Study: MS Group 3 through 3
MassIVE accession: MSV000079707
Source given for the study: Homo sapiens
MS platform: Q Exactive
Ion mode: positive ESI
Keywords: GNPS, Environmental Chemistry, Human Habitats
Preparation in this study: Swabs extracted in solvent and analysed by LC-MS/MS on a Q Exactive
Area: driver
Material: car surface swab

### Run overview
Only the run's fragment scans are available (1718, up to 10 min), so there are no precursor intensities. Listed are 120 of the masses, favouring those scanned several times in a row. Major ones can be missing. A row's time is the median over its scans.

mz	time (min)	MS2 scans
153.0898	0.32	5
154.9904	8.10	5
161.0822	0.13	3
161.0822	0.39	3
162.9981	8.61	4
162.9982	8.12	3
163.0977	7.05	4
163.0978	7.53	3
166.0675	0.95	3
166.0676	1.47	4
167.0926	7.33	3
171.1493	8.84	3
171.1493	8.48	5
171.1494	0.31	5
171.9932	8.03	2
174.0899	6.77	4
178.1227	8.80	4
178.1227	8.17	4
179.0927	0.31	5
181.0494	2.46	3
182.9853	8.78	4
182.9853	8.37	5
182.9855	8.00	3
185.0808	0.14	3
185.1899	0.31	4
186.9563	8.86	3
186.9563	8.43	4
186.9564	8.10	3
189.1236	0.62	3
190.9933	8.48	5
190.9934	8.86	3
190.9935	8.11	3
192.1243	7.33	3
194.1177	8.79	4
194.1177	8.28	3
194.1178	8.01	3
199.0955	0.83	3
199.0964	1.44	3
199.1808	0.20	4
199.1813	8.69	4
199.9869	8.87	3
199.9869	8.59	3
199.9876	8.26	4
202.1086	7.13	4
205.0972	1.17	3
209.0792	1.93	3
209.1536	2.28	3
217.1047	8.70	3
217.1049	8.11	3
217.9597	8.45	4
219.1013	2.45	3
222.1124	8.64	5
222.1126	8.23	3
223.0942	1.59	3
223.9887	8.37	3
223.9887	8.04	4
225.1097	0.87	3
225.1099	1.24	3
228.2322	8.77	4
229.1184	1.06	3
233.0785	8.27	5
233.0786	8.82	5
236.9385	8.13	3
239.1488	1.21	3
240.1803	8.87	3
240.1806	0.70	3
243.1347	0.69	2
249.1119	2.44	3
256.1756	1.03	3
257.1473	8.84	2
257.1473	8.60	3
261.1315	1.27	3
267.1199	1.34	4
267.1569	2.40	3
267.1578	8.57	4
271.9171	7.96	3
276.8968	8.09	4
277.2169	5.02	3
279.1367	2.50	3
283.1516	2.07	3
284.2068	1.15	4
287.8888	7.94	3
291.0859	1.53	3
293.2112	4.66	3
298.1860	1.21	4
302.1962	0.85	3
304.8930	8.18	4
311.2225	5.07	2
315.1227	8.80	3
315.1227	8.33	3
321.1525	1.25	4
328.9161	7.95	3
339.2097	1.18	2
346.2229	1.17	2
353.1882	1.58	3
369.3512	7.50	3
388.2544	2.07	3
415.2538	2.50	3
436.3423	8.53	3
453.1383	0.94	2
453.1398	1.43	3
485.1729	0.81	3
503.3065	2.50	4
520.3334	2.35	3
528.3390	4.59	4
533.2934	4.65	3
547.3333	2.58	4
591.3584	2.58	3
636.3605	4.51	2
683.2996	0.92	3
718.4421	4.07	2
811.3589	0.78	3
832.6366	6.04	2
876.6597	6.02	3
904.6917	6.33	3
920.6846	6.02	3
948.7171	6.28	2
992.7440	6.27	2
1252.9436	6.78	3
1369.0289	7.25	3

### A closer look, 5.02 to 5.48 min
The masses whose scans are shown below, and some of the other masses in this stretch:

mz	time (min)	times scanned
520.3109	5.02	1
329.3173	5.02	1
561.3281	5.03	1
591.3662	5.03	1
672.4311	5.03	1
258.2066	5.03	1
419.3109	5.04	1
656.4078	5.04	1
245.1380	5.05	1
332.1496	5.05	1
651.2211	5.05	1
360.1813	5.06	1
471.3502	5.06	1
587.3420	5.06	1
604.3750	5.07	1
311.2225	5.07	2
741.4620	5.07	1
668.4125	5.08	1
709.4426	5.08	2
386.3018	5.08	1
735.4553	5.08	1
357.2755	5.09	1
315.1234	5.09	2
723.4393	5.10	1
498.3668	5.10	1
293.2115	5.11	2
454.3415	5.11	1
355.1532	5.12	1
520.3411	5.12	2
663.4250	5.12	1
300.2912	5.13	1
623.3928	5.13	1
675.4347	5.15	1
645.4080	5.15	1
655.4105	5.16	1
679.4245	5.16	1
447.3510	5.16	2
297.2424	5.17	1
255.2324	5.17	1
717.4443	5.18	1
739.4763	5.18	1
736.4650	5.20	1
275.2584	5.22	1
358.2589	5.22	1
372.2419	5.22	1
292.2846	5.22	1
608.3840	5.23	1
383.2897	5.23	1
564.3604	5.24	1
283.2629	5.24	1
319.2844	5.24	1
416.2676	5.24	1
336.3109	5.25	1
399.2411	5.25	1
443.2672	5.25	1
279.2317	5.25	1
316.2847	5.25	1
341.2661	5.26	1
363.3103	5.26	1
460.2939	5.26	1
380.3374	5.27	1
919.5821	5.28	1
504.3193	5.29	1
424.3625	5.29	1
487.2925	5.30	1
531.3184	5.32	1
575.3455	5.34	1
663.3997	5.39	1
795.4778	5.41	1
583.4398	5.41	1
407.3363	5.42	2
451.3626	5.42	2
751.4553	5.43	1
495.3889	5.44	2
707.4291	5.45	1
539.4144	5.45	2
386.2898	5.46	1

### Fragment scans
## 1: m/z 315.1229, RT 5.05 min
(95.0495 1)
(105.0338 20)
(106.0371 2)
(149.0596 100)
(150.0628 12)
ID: Likely Diethylene glycol dibenzoate, O=C(OCCOCCOC(=O)c1ccccc1)c1ccccc1 or a close isomer (C18H18O5, [M+H]+).
Ranked candidates for C18H18O5 [M+H]+:
Diethylene glycol dibenzoate, O=C(OCCOCCOC(=O)c1ccccc1)c1ccccc1 42%
other 58%

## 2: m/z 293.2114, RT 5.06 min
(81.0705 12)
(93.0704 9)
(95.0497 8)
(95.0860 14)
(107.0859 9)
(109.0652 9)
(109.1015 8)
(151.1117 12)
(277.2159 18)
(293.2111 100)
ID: The ion is C18H29O3+. Likely class: Fatty Acyls.

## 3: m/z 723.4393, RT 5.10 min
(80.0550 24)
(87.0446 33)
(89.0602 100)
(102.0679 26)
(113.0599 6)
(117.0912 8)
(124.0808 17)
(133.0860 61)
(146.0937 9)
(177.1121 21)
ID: Small ions: 117.0912 C6H13O2+, 113.0599 C6H9O2+, 89.0602 C4H9O2+, 87.0446 C4H7O2+. No confident formula. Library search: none.

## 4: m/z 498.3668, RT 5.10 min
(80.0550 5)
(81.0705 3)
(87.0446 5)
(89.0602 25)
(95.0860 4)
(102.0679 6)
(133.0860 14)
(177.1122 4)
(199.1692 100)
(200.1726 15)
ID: Small ions: 89.0602 C4H9O2+. No confident formula. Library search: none.

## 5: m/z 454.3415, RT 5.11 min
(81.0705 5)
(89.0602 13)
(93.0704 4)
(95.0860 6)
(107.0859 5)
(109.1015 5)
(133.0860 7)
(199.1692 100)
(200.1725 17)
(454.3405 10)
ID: Ion formula probably C30H45O3+. What was isolated is the M+1 isotope of that ion.

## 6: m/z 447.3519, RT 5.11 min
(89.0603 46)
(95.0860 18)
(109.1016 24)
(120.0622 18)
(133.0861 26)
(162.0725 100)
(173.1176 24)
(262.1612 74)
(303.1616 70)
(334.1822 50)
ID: Small ions: 173.1176 C9H17O3+, 109.1016 C8H13+, 95.0860 C7H11+, 89.0603 C4H9O2+. No confident formula. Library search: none.

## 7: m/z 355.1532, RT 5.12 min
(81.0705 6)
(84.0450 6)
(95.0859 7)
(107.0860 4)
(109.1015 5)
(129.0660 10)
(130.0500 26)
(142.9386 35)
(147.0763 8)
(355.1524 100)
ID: Small ions: 147.0763 C5H11N2O3+, 130.0500 C5H8NO3+, 129.0660 C5H9N2O2+, 95.0859 C7H11+, 81.0705 C6H9+. No confident formula. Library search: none.

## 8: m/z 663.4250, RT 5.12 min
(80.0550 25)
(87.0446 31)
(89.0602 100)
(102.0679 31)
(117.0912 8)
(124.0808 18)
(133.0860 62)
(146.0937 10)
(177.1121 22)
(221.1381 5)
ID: Small ions: 117.0912 C6H13O2+, 89.0602 C4H9O2+, 87.0446 C4H7O2+. No confident formula. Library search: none.

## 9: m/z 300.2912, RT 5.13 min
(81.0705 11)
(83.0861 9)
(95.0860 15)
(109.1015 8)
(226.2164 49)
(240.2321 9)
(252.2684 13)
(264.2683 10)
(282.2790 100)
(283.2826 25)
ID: Ion formula probably C18H38NO2+. This scan alone may not settle the call.

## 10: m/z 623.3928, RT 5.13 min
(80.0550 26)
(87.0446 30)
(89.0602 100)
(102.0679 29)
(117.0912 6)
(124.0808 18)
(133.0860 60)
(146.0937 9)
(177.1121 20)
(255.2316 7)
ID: Small ions: 117.0912 C6H13O2+, 89.0602 C4H9O2+, 87.0446 C4H7O2+. No confident formula. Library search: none.

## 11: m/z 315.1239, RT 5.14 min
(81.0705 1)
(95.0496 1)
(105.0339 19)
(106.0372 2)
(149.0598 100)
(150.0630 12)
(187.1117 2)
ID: Likely Diethylene glycol dibenzoate, O=C(OCCOCCOC(=O)c1ccccc1)c1ccccc1 or a close isomer (C18H18O5, [M+H]+).
Ranked candidates for C18H18O5 [M+H]+:
Diethylene glycol dibenzoate, O=C(OCCOCCOC(=O)c1ccccc1)c1ccccc1 42%
other 58%

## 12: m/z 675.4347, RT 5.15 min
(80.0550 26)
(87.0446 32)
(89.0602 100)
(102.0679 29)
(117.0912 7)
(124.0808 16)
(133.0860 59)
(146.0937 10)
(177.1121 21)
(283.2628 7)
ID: Small ions: 117.0912 C6H13O2+, 89.0602 C4H9O2+, 87.0446 C4H7O2+. No confident formula. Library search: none.

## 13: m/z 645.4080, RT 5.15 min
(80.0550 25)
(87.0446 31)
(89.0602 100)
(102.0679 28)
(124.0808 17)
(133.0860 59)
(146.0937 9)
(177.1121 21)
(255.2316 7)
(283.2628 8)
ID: Small ions: 89.0602 C4H9O2+, 87.0446 C4H7O2+. No confident formula. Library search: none.

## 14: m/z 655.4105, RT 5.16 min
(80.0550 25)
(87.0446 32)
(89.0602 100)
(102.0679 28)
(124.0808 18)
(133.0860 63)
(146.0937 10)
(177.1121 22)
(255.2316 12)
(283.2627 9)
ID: Small ions: 89.0602 C4H9O2+, 87.0446 C4H7O2+. No confident formula. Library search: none.

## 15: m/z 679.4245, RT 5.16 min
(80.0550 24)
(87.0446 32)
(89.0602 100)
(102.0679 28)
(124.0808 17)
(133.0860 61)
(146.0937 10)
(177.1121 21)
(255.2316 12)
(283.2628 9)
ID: Small ions: 89.0602 C4H9O2+, 87.0446 C4H7O2+. No confident formula. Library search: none.

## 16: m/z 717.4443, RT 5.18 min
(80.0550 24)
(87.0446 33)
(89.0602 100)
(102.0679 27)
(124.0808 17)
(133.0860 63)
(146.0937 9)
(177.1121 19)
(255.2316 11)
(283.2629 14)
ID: Small ions: 89.0602 C4H9O2+, 87.0446 C4H7O2+. No confident formula. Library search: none.

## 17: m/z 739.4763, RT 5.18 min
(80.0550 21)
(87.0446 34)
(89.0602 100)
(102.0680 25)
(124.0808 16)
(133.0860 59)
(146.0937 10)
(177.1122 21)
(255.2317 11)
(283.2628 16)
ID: Small ions: 89.0602 C4H9O2+, 87.0446 C4H7O2+. Tentative formulas, best first: C37H72O12P+ 0.20. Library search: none.

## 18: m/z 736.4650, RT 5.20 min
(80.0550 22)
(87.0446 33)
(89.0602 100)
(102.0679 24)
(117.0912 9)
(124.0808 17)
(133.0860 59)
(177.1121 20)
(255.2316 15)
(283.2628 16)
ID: Small ions: 117.0912 C6H13O2+, 89.0602 C4H9O2+, 87.0446 C4H7O2+. No confident formula. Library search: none.

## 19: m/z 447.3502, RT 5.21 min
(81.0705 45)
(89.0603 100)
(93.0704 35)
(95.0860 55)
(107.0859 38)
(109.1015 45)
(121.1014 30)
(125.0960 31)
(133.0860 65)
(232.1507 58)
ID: Small ions: 109.1015 C8H13+, 107.0859 C8H11+, 95.0860 C7H11+, 89.0603 C4H9O2+, 81.0705 C6H9+. No confident formula. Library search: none.

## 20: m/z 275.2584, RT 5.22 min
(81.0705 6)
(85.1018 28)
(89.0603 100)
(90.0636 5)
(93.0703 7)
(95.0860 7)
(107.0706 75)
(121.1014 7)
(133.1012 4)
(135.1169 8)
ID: Likely 2-(2-dodecoxyethoxy)ethanol, CCCCCCCCCCCCOCCOCCO or a close isomer (C16H34O3, [M+H]+). Likely class: Organooxygen compounds.

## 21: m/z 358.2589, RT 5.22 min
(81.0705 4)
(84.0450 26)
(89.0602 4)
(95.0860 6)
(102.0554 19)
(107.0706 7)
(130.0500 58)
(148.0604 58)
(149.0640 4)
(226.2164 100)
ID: Precursor loses C5H8O4 to 226.2164. Likely 2-(tetradecanoylamino)pentanedioic acid, CCCCCCCCCCCCCC(=O)NC(CCC(=O)O)C(=O)O or a close isomer (C19H35NO5, [M+H]+). Likely class: Carboxylic acids and derivatives.

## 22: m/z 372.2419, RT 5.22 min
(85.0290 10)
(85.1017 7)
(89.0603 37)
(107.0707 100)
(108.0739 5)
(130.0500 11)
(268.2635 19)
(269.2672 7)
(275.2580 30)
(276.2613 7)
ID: Likely 2-(2-dodecoxyethoxy)ethyl hydrogen sulfate, CCCCCCCCCCCCOCCOCCOS(=O)(=O)O or a close isomer (C16H34O6S, [M+NH4]+). Likely class: Organic sulfuric acids and derivatives.

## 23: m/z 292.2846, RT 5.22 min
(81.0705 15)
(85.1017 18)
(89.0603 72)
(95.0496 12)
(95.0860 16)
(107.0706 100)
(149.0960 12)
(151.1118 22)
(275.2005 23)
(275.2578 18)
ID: Appears at about the same time as scan 20, and together they fit one molecule, C16H34O3, as [M+H]+ there and [M+NH4]+ here. That would make the ion C16H38NO3+.

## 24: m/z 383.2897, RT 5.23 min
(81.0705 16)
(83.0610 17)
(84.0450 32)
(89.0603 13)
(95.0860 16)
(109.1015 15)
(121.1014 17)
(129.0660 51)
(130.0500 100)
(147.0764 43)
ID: A weak lead: FA 16:1 amide of glutamine, C21H38N2O4, [M+H]+.

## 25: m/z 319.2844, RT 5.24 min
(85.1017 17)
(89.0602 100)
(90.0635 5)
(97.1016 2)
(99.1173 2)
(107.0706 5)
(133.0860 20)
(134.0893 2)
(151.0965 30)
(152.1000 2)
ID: Tentative: Triethylene Glycol Monododecyl Ether (C18H38O4, [M+H]+), CCCCCCCCCCCCOCCOCCOCCO, or a close isomer. The spectrum does not place double bonds or branches.

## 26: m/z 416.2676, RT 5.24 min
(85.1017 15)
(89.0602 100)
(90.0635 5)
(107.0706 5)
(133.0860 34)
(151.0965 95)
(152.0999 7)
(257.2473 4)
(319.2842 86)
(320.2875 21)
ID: Likely 2-[2-(2-dodecoxyethoxy)ethoxy]ethyl hydrogen sulfate, CCCCCCCCCCCCOCCOCCOCCOS(=O)(=O)O or a close isomer (C18H38O7S, [M+NH4]+). Likely class: Organic sulfuric acids and derivatives.

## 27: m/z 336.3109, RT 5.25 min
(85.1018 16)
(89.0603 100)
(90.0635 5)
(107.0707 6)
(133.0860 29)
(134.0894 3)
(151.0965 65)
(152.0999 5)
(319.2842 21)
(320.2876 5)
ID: Elutes with scan 25, and the two masses fit one molecule, C18H38O4, as [M+H]+ there and [M+NH4]+ here. Precursor loses NH3 to 319.2842. Likely Triethylene Glycol Monododecyl Ether, CCCCCCCCCCCCOCCOCCOCCO or a close isomer (C18H38O4, [M+NH4]+). Likely class: Organooxygen compounds.

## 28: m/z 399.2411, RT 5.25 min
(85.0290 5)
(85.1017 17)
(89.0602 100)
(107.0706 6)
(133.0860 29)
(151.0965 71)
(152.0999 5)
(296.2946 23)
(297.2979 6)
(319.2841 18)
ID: Comes out with scan 26, and together they fit one molecule, C18H38O7S, as [M+NH4]+ there and [M+H]+ here. Precursor loses SO3 to 319.2841. Tentatively 2-[2-(2-dodecoxyethoxy)ethoxy]ethyl hydrogen sulfate, CCCCCCCCCCCCOCCOCCOCCOS(=O)(=O)O or a related isomer (C18H38O7S, [M+H]+). Likely class: Organic sulfuric acids and derivatives.

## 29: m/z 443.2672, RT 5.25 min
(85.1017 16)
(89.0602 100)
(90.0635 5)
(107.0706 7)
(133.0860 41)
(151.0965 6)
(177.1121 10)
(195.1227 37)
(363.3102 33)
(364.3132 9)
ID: Precursor loses SO3 to 363.3102. Likely CCCCCCCCCCCCOCCOCCOCCOCCOS(=O)(=O)O or a close isomer (C20H42O8S, [M+H]+). Likely class: Organic sulfuric acids and derivatives.

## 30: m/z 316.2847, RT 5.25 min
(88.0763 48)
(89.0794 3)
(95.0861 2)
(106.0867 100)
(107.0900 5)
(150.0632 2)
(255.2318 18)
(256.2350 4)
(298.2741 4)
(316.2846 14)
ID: Likely N,N-bis(2-hydroxyethyl)tetradecanamide, CCCCCCCCCCCCCC(=O)N(CCO)CCO or a close isomer (C18H37NO3, [M+H]+). Likely class: Fatty Acyls.

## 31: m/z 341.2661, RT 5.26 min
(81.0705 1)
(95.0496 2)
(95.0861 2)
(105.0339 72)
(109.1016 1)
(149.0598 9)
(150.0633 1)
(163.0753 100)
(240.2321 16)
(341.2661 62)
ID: Comes out with scan 27, and together they fit one molecule, C18H38O4, as [M+NH4]+ there and [M+Na]+ here. The ion is then C18H38NaO4+.

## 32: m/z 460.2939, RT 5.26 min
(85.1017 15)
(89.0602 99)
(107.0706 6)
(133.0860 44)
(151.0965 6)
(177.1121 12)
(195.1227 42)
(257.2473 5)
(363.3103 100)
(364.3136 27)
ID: Elutes with scan 29, and together they fit one molecule, C20H42O8S, as [M+H]+ there and [M+NH4]+ here. Likely CCCCCCCCCCCCOCCOCCOCCOCCOS(=O)(=O)O or a close isomer (C20H42O8S, [M+NH4]+). Likely class: Organic sulfuric acids and derivatives.

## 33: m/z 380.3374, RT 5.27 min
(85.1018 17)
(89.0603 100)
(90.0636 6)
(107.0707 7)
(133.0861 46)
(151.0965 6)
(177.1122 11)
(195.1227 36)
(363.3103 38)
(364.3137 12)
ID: Precursor loses NH3 to 363.3103. Likely 3,6,9,12-Tetraoxatetracosan-1-ol, CCCCCCCCCCCCOCCOCCOCCOCCO or a close isomer (C20H42O5, [M+NH4]+). Likely class: Organooxygen compounds.

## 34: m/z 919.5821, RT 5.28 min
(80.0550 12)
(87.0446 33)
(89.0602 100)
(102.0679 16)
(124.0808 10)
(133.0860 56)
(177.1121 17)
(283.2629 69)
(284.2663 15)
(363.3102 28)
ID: Small ions: 89.0602 C4H9O2+, 87.0446 C4H7O2+. No confident formula. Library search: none.

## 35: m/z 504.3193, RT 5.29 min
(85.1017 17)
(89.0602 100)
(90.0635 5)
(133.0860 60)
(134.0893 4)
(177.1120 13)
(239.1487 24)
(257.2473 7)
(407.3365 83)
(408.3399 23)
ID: Likely C12-alkyl-5-ethoxy-sulfate, CCCCCCCCCCCCOCCOCCOCCOCCOCCOS(=O)(=O)O or a close isomer (C22H46O9S, [M+NH4]+). Likely class: Organic sulfuric acids and derivatives.

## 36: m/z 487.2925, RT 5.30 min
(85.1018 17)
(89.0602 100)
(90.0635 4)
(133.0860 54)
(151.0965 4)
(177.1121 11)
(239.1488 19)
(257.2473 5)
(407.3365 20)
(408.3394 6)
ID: Appears at about the same time as scan 35, and the two masses fit one molecule, C22H46O9S, as [M+NH4]+ there and [M+H]+ here. Precursor loses SO3 to 407.3365. Tentatively C12-alkyl-5-ethoxy-sulfate, CCCCCCCCCCCCOCCOCCOCCOCCOCCOS(=O)(=O)O or a related isomer (C22H46O9S, [M+H]+). Likely class: Organic sulfuric acids and derivatives.

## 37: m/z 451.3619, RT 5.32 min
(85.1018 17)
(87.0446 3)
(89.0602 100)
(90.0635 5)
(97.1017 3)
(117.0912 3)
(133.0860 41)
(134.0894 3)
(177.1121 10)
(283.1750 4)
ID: Tentatively Hexaethylene glycol monododecyl ether, CCCCCCCCCCCCOCCOCCOCCOCCOCCOCCO or a related isomer (C24H50O7, [M+H]+). Likely class: Organooxygen compounds.

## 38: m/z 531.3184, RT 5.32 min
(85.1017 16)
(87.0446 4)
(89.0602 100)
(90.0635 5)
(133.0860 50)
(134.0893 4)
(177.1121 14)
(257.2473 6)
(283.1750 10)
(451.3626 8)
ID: Tentatively CCCCCCCCCCCCOCCOCCOCCOCCOCCOCCOS(=O)(=O)O or a related isomer (C24H50O10S, [M+H]+).

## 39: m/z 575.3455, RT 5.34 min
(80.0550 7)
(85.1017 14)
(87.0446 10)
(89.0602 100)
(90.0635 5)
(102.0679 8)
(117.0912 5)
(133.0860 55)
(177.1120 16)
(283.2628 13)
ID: Tentatively CCCCCCCCCCCCOCCOCCOCCOCCOCCOCCOCCOS(=O)(=O)O or a related isomer (C26H54O11S, [M+H]+). Likely class: Organic sulfuric acids and derivatives.

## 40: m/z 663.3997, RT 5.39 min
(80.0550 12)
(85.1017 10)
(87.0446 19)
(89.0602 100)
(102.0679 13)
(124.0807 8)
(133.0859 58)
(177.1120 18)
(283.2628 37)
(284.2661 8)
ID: Ion formula probably C30H63O13S+.

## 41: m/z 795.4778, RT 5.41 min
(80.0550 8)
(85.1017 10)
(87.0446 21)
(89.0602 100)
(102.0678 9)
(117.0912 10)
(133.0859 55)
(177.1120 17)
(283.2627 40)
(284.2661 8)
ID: Ion formula probably C36H75O16S+.

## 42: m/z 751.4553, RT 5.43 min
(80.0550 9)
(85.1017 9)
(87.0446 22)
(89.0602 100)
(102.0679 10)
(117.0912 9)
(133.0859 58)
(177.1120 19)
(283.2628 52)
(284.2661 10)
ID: Tentatively CCCCCCCCCCCCOCCOCCOCCOCCOCCOCCOCCOCCOCCOCCOCCOS(=O)(=O)O or a related isomer (C34H70O15S, [M+H]+).
Ranked candidates for C34H70O15S [M+H]+:
CCCCCCCCCCCCOCCOCCOCCOCCOCCOCCOCCOCCOCCOCCOCCOS(=O)(=O)O 38%
other 62%

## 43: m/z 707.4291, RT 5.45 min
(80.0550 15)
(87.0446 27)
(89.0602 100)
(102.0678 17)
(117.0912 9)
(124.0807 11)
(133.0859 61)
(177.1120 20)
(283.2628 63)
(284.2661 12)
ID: Small ions: 117.0912 C6H13O2+, 89.0602 C4H9O2+, 87.0446 C4H7O2+. No confident formula. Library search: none.

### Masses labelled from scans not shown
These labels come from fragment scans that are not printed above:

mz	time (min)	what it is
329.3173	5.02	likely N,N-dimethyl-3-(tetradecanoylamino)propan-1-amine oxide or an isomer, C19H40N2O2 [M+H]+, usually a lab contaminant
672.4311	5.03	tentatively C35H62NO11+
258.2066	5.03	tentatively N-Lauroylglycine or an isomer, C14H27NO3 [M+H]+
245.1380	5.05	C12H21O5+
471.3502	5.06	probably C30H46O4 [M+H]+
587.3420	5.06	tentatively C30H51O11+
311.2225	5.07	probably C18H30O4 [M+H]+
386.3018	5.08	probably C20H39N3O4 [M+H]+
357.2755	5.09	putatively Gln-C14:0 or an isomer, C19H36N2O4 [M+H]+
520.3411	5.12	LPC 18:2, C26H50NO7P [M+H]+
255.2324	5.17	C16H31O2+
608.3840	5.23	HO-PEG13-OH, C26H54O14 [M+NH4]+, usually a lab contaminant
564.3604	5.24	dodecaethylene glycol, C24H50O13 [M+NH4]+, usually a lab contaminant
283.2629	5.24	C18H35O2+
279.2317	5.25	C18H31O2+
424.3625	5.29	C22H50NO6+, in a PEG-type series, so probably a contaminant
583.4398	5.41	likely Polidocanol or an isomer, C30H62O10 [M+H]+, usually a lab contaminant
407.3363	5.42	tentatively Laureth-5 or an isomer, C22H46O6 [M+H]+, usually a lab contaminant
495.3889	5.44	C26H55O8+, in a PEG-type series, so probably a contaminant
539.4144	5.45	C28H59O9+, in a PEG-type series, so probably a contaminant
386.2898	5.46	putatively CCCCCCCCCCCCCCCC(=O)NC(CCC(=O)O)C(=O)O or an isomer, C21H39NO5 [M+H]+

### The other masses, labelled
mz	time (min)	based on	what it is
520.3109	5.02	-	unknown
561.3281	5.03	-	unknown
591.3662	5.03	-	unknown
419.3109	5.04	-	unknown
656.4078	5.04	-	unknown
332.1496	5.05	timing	probably [M+NH4]+ of the molecule that gives 315.1234 (likely Diethylene glycol dibenzoate or an isomer), usually a lab contaminant
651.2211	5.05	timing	probably [2M+Na]+ of the molecule that gives 315.1234 (likely Diethylene glycol dibenzoate or an isomer), usually a lab contaminant
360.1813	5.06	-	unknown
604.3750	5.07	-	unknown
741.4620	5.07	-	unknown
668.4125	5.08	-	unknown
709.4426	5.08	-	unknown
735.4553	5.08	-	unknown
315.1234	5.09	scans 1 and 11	likely Diethylene glycol dibenzoate or an isomer, C18H18O5 [M+H]+, usually a lab contaminant
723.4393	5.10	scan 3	unknown
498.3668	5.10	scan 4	unknown
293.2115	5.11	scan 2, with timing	probably [M+H-H2O]+ of the molecule that gives 311.2225 (C18H30O4)
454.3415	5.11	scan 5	perhaps an isotope peak of C30H45O3+
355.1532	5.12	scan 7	unknown
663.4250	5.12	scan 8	unknown
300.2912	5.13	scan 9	tentatively C18H38NO2+
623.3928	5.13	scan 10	unknown
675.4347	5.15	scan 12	unknown
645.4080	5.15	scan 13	unknown
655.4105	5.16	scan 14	unknown
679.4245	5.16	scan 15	unknown
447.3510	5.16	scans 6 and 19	unknown
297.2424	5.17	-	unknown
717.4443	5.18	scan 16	unknown
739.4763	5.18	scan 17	unknown
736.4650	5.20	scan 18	unknown
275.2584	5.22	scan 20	likely 2-(2-dodecoxyethoxy)ethanol or an isomer, C16H34O3 [M+H]+, usually a lab contaminant
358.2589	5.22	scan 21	likely 2-(tetradecanoylamino)pentanedioic acid or an isomer, C19H35NO5 [M+H]+
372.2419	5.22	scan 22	likely 2-(2-dodecoxyethoxy)ethyl hydrogen sulfate or an isomer, C16H34O6S [M+NH4]+, usually a lab contaminant
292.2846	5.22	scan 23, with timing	probably [M+NH4]+ of the molecule that gives 275.2584 (likely 2-(2-dodecoxyethoxy)ethanol or an isomer), usually a lab contaminant
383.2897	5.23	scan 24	tentatively FA 16:1 amide of glutamine, C21H38N2O4 [M+H]+
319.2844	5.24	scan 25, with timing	probably [M+H]+ of the molecule that gives 336.3109 (likely Triethylene Glycol Monododecyl Ether or an isomer), usually a lab contaminant
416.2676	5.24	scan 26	likely 2-[2-(2-dodecoxyethoxy)ethoxy]ethyl hydrogen sulfate or an isomer, C18H38O7S [M+NH4]+, usually a lab contaminant
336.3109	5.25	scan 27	likely Triethylene Glycol Monododecyl Ether or an isomer, C18H38O4 [M+NH4]+, usually a lab contaminant
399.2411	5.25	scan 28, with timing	probably [M+H]+ of the molecule that gives 416.2676 (C18H38O7S), usually a lab contaminant
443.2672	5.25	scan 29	likely CCCCCCCCCCCCOCCOCCOCCOCCOS(=O)(=O)O or an isomer, C20H42O8S [M+H]+, usually a lab contaminant
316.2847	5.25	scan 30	likely N,N-bis(2-hydroxyethyl)tetradecanamide or an isomer, C18H37NO3 [M+H]+, usually a lab contaminant
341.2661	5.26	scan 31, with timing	probably [M+Na]+ of the molecule that gives 336.3109 (likely Triethylene Glycol Monododecyl Ether or an isomer), usually a lab contaminant
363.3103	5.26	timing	probably [M+H]+ of the molecule that gives 380.3374 (likely 3,6,9,12-Tetraoxatetracosan-1-ol or an isomer), usually a lab contaminant
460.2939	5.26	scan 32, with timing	probably [M+NH4]+ of the molecule that gives 443.2672 (likely CCCCCCCCCCCCOCCOCCOCCOCCOS(=O)(=O)O or an isomer), usually a lab contaminant
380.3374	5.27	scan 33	likely 3,6,9,12-Tetraoxatetracosan-1-ol or an isomer, C20H42O5 [M+NH4]+, usually a lab contaminant
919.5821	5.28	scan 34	unknown
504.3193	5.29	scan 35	likely C12-alkyl-5-ethoxy-sulfate or an isomer, C22H46O9S [M+NH4]+, usually a lab contaminant
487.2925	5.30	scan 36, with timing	probably [M+H]+ of the molecule that gives 504.3193 (likely C12-alkyl-5-ethoxy-sulfate or an isomer), usually a lab contaminant
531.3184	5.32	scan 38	tentatively CCCCCCCCCCCCOCCOCCOCCOCCOCCOCCOS(=O)(=O)O or an isomer, C24H50O10S [M+H]+, usually a lab contaminant
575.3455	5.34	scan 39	tentatively CCCCCCCCCCCCOCCOCCOCCOCCOCCOCCOCCOS(=O)(=O)O or an isomer, C26H54O11S [M+H]+, usually a lab contaminant
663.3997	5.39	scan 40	tentatively C30H63O13S+
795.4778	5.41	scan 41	tentatively C36H75O16S+
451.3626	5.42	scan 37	tentatively Hexaethylene glycol monododecyl ether or an isomer, C24H50O7 [M+H]+, usually a lab contaminant
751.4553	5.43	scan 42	tentatively CCCCCCCCCCCCOCCOCCOCCOCCOCCOCCOCCOCCOCCOCCOCCOS(=O)(=O)O or an isomer, C34H70O15S [M+H]+, usually a lab contaminant
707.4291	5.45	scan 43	unknown

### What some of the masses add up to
- At 5.07 min, 2 masses probably come from one molecule, C18H30O4: 311.2225 [M+H]+ and 293.2115 [M+H-H2O]+.
- At 5.09 min, 3 masses probably come from one molecule, likely Diethylene glycol dibenzoate or an isomer (C18H18O5), usually a lab contaminant: 315.1234 [M+H]+, 332.1496 [M+NH4]+ and 651.2211 [2M+Na]+.
- At 5.22 min, 2 masses probably come from one molecule, likely 2-(2-dodecoxyethoxy)ethanol or an isomer (C16H34O3), usually a lab contaminant: 275.2584 [M+H]+ and 292.2846 [M+NH4]+.
- At 5.24 min, 2 masses probably come from one molecule, likely 2-[2-(2-dodecoxyethoxy)ethoxy]ethyl hydrogen sulfate or an isomer (C18H38O7S), usually a lab contaminant: 416.2676 [M+NH4]+ and 399.2411 [M+H]+.
- At 5.25 min, 3 masses probably come from one molecule, likely Triethylene Glycol Monododecyl Ether or an isomer (C18H38O4), usually a lab contaminant: 336.3109 [M+NH4]+, 319.2844 [M+H]+ and 341.2661 [M+Na]+.
- At 5.25 min, 2 masses probably come from one molecule, likely CCCCCCCCCCCCOCCOCCOCCOCCOS(=O)(=O)O or an isomer (C20H42O8S), usually a lab contaminant: 443.2672 [M+H]+ and 460.2939 [M+NH4]+.
- At 5.27 min, 2 masses probably come from one molecule, likely 3,6,9,12-Tetraoxatetracosan-1-ol or an isomer (C20H42O5), usually a lab contaminant: 380.3374 [M+NH4]+ and 363.3103 [M+H]+.
- At 5.29 min, 2 masses probably come from one molecule, likely C12-alkyl-5-ethoxy-sulfate or an isomer (C22H46O9S), usually a lab contaminant: 504.3193 [M+NH4]+ and 487.2925 [M+H]+.